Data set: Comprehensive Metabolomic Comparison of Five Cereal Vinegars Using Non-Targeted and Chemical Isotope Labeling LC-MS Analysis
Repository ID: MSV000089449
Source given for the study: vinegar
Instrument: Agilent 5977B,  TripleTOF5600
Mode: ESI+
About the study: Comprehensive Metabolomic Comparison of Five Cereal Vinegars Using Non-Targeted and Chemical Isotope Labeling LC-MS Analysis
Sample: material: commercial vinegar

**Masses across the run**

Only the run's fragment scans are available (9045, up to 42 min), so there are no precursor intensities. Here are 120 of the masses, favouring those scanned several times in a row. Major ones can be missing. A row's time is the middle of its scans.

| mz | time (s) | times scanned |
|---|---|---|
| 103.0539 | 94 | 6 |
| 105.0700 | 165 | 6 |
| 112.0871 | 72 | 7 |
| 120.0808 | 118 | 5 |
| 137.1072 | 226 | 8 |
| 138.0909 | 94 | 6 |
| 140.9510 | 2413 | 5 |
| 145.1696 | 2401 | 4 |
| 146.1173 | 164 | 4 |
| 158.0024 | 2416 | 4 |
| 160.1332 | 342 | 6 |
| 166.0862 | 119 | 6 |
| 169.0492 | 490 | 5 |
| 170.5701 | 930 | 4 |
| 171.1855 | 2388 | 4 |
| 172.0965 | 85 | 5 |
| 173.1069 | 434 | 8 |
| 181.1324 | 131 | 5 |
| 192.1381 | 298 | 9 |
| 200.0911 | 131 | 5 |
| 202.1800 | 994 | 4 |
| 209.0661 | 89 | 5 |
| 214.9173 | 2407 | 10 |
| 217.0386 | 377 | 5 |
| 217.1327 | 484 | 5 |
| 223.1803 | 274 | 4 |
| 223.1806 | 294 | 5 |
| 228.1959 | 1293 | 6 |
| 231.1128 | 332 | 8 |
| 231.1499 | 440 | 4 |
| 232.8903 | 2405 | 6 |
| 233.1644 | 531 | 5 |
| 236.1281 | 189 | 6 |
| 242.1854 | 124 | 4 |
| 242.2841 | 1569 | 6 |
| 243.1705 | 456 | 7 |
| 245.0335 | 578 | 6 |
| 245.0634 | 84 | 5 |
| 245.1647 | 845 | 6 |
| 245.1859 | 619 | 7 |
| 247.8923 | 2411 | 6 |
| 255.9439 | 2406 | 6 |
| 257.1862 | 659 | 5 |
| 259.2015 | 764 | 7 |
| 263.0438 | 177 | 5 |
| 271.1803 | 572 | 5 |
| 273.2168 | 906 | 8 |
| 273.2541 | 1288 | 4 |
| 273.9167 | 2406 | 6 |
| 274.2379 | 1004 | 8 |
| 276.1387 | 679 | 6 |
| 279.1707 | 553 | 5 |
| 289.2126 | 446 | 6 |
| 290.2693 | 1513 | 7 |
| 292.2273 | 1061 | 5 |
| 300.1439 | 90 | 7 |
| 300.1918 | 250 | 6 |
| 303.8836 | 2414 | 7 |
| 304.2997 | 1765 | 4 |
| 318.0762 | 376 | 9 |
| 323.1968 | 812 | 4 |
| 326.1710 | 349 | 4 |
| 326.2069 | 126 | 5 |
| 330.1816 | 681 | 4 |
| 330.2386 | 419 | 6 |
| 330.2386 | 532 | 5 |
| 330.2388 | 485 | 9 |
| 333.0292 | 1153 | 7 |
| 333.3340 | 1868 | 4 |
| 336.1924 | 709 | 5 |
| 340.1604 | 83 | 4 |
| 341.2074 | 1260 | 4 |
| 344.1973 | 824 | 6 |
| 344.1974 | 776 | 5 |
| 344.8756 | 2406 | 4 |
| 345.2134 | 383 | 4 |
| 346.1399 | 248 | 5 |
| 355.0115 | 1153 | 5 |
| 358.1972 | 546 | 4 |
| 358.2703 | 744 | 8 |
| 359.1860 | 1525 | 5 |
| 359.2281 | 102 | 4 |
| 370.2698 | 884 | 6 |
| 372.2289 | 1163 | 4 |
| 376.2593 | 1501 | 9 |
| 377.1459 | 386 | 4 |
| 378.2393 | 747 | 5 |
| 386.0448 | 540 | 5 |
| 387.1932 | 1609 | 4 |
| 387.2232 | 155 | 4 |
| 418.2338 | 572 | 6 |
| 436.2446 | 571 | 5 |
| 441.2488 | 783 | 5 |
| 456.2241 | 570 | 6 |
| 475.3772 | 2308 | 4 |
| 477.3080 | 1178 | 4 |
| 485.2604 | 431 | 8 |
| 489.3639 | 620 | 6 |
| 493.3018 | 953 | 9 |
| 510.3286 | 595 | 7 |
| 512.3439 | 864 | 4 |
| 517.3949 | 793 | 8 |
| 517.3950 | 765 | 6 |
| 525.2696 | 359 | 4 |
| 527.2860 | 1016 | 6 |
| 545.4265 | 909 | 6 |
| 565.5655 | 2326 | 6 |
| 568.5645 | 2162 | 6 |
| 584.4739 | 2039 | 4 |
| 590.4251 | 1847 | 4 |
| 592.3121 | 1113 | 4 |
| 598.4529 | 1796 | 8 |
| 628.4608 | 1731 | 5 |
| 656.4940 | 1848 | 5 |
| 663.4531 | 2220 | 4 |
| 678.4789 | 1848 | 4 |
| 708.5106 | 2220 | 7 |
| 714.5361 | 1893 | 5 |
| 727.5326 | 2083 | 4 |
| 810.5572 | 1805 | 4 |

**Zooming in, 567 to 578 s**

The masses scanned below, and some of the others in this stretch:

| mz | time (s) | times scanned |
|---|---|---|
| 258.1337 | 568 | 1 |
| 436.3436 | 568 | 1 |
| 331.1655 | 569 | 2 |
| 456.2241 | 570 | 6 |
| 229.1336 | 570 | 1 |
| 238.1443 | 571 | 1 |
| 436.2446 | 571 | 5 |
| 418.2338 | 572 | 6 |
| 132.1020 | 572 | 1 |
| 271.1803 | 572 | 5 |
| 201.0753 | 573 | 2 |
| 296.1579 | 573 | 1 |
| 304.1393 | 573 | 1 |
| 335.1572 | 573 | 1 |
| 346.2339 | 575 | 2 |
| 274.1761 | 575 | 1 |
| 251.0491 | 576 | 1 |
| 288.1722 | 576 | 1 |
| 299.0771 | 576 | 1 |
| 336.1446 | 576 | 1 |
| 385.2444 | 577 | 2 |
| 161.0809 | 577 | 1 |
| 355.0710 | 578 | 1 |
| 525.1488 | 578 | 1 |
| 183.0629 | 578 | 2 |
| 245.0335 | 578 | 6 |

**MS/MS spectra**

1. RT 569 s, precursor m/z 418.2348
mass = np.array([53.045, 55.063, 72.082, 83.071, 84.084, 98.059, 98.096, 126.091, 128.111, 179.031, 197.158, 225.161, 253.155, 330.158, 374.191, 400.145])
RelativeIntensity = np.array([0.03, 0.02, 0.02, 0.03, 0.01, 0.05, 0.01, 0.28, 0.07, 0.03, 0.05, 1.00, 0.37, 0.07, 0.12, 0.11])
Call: Tentative composition C22H32N3O5+. Another ion of the same compound would help confirm this. Estimated probability 0.76.
Peaks: 253.155 = C13H21N2O3+ | 225.161 = C12H21N2O2+ | 126.091 = C7H12NO+ | 98.059 = C5H8NO+

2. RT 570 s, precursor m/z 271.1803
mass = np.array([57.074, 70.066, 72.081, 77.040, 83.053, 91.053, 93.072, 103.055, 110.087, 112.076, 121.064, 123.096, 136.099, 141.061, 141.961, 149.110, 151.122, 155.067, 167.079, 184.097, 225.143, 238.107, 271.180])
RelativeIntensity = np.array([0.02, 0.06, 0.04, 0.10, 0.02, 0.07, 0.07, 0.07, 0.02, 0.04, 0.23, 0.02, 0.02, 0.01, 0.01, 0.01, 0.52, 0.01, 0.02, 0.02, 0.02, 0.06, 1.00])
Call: Composition C17H23N2O+; not identified further. Estimated probability 0.99.
Peaks: 271.180 = C17H23N2O+ precursor | 151.122 = C9H15N2+ | 121.064 = C8H9O+ | 112.076 = C6H10NO+ | 103.055 = C8H7+ | 91.053 = C7H7+ | 72.081 = C4H10N+ | 70.066 = C4H8N+

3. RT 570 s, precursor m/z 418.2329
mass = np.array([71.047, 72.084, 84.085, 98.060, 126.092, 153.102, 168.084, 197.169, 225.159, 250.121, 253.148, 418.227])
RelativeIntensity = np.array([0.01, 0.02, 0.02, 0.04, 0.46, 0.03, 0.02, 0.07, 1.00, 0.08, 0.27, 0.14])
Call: Composition C22H32N3O5+; not identified further. Another ion of the same compound would help confirm this. Estimated probability 0.93.
Peaks: 253.148 = C17H19NO+• | 225.159 = C12H21N2O2+ | 126.092 = C7H12NO+

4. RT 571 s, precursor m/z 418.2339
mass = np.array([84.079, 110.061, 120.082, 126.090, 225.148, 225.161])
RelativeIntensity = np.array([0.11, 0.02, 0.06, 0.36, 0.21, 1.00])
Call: Tentative composition C22H32N3O5+. Another ion of the same compound would help confirm this. Estimated probability 0.90.
Peaks: 225.161 = C12H21N2O2+ | 225.148 = C13H21O3+

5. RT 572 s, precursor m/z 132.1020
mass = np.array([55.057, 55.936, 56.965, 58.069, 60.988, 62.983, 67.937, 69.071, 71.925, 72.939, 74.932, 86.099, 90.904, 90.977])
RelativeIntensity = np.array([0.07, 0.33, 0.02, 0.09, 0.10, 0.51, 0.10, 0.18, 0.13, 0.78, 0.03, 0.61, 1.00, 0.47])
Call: Composition C6H14NO2+; not identified further. Some main peaks are unassigned, so the spectrum may be mixed.

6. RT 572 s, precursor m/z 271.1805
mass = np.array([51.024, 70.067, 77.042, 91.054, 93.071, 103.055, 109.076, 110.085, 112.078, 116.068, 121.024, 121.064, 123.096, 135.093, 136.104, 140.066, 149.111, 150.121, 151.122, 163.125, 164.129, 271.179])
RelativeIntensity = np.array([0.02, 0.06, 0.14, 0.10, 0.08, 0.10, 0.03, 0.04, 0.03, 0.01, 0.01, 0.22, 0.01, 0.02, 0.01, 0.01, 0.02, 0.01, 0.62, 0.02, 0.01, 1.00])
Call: By mass alone: 103.055 C8H7+, 91.054 C7H7+. Possible markers: 91.054 (benzyl or tropylium).

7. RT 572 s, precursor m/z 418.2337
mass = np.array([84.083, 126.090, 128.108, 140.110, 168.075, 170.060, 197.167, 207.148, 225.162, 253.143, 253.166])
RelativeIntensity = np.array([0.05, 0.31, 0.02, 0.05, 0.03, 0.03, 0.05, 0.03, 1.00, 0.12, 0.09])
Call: Composition C22H32N3O5+; not identified further. Another ion of the same compound would help confirm this.

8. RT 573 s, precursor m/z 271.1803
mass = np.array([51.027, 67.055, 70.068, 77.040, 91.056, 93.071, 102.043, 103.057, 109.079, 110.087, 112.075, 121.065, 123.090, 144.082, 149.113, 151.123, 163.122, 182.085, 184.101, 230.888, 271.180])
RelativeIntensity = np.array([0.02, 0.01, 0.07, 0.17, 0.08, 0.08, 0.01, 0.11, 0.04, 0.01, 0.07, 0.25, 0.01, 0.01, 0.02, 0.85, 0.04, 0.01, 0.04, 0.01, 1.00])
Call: Tentative formulas, best first: C17H23N2O+ 0.65. Top candidate: [M+H]+ of C17H22N2O. If C17H23N2O+: peaks explained: 151.123 C9H15N2+, 121.065 C8H9O+, 112.075 C6H10NO+.

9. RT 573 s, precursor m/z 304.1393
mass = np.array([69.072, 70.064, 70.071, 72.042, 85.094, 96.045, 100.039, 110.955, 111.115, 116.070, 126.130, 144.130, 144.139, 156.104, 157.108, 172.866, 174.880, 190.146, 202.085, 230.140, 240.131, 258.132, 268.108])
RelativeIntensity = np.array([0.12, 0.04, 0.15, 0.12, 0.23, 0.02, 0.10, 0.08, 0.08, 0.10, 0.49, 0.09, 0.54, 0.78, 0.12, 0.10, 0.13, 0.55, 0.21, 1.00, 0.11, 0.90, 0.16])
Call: Mass differences fit C2H2O3 to 230.140. By mass alone: 144.139 C8H18NO+, 116.070 C5H10NO2+.

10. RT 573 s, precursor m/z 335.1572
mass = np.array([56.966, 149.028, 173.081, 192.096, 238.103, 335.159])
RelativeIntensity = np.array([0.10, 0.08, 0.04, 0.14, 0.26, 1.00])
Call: Tentative composition C15H24N2NaO5+. Another ion of the same compound would help confirm this.

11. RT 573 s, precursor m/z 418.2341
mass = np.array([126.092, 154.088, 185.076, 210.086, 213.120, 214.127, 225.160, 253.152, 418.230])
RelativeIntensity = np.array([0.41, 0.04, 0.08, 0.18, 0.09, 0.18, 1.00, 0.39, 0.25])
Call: Composition C22H32N3O5+; not identified further. Another ion of the same compound would help confirm this. Estimated probability 0.91.
Peaks: 418.230 = C22H32N3O5+ precursor | 225.160 = C12H21N2O2+ | 126.092 = C7H12NO+

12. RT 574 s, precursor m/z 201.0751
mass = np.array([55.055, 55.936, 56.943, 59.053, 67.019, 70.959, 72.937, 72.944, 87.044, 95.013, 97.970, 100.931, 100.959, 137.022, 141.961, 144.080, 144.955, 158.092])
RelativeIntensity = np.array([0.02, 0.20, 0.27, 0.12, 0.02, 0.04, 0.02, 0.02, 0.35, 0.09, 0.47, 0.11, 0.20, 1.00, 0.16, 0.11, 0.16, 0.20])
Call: By mass alone: 95.013 C5H3O2+, 87.044 C4H7O2+.

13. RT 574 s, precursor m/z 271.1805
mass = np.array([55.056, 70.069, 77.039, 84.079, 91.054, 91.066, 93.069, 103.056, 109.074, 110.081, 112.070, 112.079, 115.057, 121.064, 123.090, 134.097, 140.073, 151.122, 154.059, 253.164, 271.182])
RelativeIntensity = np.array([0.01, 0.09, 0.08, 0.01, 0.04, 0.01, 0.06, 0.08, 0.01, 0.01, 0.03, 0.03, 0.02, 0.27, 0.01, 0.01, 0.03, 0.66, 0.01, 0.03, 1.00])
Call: Tentative formulas, best first: C17H23N2O+ 0.55. Top candidate: [M+H]+ of C17H22N2O. If C17H23N2O+: assigned ions: 151.122 C9H15N2+, 121.064 C8H9O+, 91.054 C7H7+, 77.039 C6H5+.

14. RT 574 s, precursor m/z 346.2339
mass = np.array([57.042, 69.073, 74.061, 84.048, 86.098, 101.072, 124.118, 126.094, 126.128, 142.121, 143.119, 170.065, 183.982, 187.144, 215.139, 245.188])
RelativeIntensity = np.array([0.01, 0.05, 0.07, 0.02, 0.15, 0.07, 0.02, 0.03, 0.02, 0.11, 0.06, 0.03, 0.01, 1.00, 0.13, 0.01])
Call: Tentatively Thr-Ile-Leu, CCC(C)C(NC(=O)C(N)C(C)O)C(=O)NC(CC(C)C)C(=O)O or a related isomer (C16H31N3O5, [M+H]+). Estimated probability 0.51.
Possible structures for C16H31N3O5 [M+H]+ (probability): 4% Thr-Ile-Leu, CCC(C)C(NC(=O)C(N)C(C)O)C(=O)NC(CC(C)C)C(=O)O | 4% Thr-Ile-Ile, CCC(C)C(NC(=O)C(NC(=O)C(N)C(C)O)C(C)CC)C(=O)O | 4% Thr-Leu-Leu, CC(C)CC(NC(=O)C(CC(C)C)NC(=O)C(N)C(C)O)C(=O)O | 4% Thr-Leu-Ile, CCC(C)C(NC(=O)C(CC(C)C)NC(=O)C(N)C(C)O)C(=O)O | 84% other
Peaks: 215.139 = C10H19N2O3+ | 187.144 = C9H19N2O2+ | 143.119 = C7H15N2O+ | 101.072 = C4H9N2O+ | 86.098 = C5H12N+ | 74.061 = C3H8NO+

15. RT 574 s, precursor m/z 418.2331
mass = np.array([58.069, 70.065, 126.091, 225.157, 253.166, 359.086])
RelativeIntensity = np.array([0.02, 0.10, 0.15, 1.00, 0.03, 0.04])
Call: Composition C22H32N3O5+; not identified further. Another ion of the same compound would help confirm this. Some main peaks are unassigned, so the spectrum may be mixed.

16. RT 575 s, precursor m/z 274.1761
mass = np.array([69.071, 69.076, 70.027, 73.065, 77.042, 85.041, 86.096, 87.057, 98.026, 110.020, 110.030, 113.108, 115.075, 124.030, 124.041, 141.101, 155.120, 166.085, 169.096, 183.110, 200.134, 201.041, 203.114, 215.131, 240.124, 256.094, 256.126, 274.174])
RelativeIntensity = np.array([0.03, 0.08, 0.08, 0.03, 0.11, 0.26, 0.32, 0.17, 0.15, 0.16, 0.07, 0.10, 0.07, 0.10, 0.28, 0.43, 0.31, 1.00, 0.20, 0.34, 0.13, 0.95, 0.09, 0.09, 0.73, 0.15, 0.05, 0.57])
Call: By mass alone: 113.108 C6H13N2+, 86.096 C5H12N+. Possible markers: 86.096 (leucine or isoleucine immonium).

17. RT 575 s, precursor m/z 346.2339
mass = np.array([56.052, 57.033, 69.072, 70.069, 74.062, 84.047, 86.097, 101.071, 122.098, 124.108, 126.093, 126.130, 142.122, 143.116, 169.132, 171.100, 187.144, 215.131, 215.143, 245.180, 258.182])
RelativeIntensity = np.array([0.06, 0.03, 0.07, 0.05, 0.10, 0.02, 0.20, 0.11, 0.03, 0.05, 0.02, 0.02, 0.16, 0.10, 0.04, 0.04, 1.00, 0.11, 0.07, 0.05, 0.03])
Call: Tentatively Thr-Ile-Leu, CCC(C)C(NC(=O)C(N)C(C)O)C(=O)NC(CC(C)C)C(=O)O or a related isomer (C16H31N3O5, [M+H]+). Estimated probability 0.51.
Possible structures for C16H31N3O5 [M+H]+ (probability): 4% Thr-Ile-Leu, CCC(C)C(NC(=O)C(N)C(C)O)C(=O)NC(CC(C)C)C(=O)O | 4% Thr-Ile-Ile, CCC(C)C(NC(=O)C(NC(=O)C(N)C(C)O)C(C)CC)C(=O)O | 4% Thr-Leu-Leu, CC(C)CC(NC(=O)C(CC(C)C)NC(=O)C(N)C(C)O)C(=O)O | 4% Thr-Leu-Ile, CCC(C)C(NC(=O)C(CC(C)C)NC(=O)C(N)C(C)O)C(=O)O | 84% other
Peaks: 215.143 = C15H19O+ | 215.131 = C14H17NO+• | 187.144 = C9H19N2O2+ | 142.122 = C8H16NO+ | 101.071 = C4H9N2O+ | 86.097 = C5H12N+

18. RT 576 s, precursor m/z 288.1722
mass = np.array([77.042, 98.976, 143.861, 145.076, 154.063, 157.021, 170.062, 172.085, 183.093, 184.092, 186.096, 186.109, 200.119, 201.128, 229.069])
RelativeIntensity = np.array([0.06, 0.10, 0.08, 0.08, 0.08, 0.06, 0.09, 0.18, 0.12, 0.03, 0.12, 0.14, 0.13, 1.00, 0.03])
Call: Tentative formulas, best first: C14H27NO3P+ 0.37.

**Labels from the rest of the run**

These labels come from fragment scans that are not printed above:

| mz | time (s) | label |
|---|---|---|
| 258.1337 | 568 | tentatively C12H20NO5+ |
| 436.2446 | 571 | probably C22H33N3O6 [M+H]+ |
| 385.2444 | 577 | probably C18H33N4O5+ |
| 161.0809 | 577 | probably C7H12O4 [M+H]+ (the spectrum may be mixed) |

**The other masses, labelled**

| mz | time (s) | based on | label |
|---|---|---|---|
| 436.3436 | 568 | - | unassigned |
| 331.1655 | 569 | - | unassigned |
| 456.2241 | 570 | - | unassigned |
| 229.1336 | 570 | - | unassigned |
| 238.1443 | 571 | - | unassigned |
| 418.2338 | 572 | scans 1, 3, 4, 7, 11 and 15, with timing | probably [M+H-H2O]+ of the molecule that gives 436.2446 (C22H33N3O6) |
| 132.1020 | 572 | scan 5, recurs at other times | probably C6H14NO2+ (the spectrum may be mixed) (perhaps background, or a peak's tail) |
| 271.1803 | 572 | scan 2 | C17H23N2O+ |
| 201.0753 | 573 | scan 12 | unassigned |
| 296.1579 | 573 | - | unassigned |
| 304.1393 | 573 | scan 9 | unassigned |
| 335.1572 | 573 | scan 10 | tentatively C15H24N2NaO5+ |
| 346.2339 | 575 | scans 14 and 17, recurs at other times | tentatively Thr-Ile-Leu or an isomer, C16H31N3O5 [M+H]+ (perhaps background, or a peak's tail) |
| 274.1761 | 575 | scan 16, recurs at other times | unassigned (perhaps background, or a peak's tail) |
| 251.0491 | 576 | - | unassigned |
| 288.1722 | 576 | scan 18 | unassigned |
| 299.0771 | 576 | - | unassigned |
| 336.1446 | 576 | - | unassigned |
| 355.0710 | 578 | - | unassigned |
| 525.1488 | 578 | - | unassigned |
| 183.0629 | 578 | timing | probably [M+Na]+ of the molecule that gives 161.0809 (C7H12O4) |
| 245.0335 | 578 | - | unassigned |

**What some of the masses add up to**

- At 571 s, 2 masses probably come from one molecule, C22H33N3O6: 436.2446 [M+H]+ and 418.2338 [M+H-H2O]+.
- At 577 s, 2 masses probably come from one molecule, C7H12O4: 161.0809 [M+H]+ and 183.0629 [M+Na]+.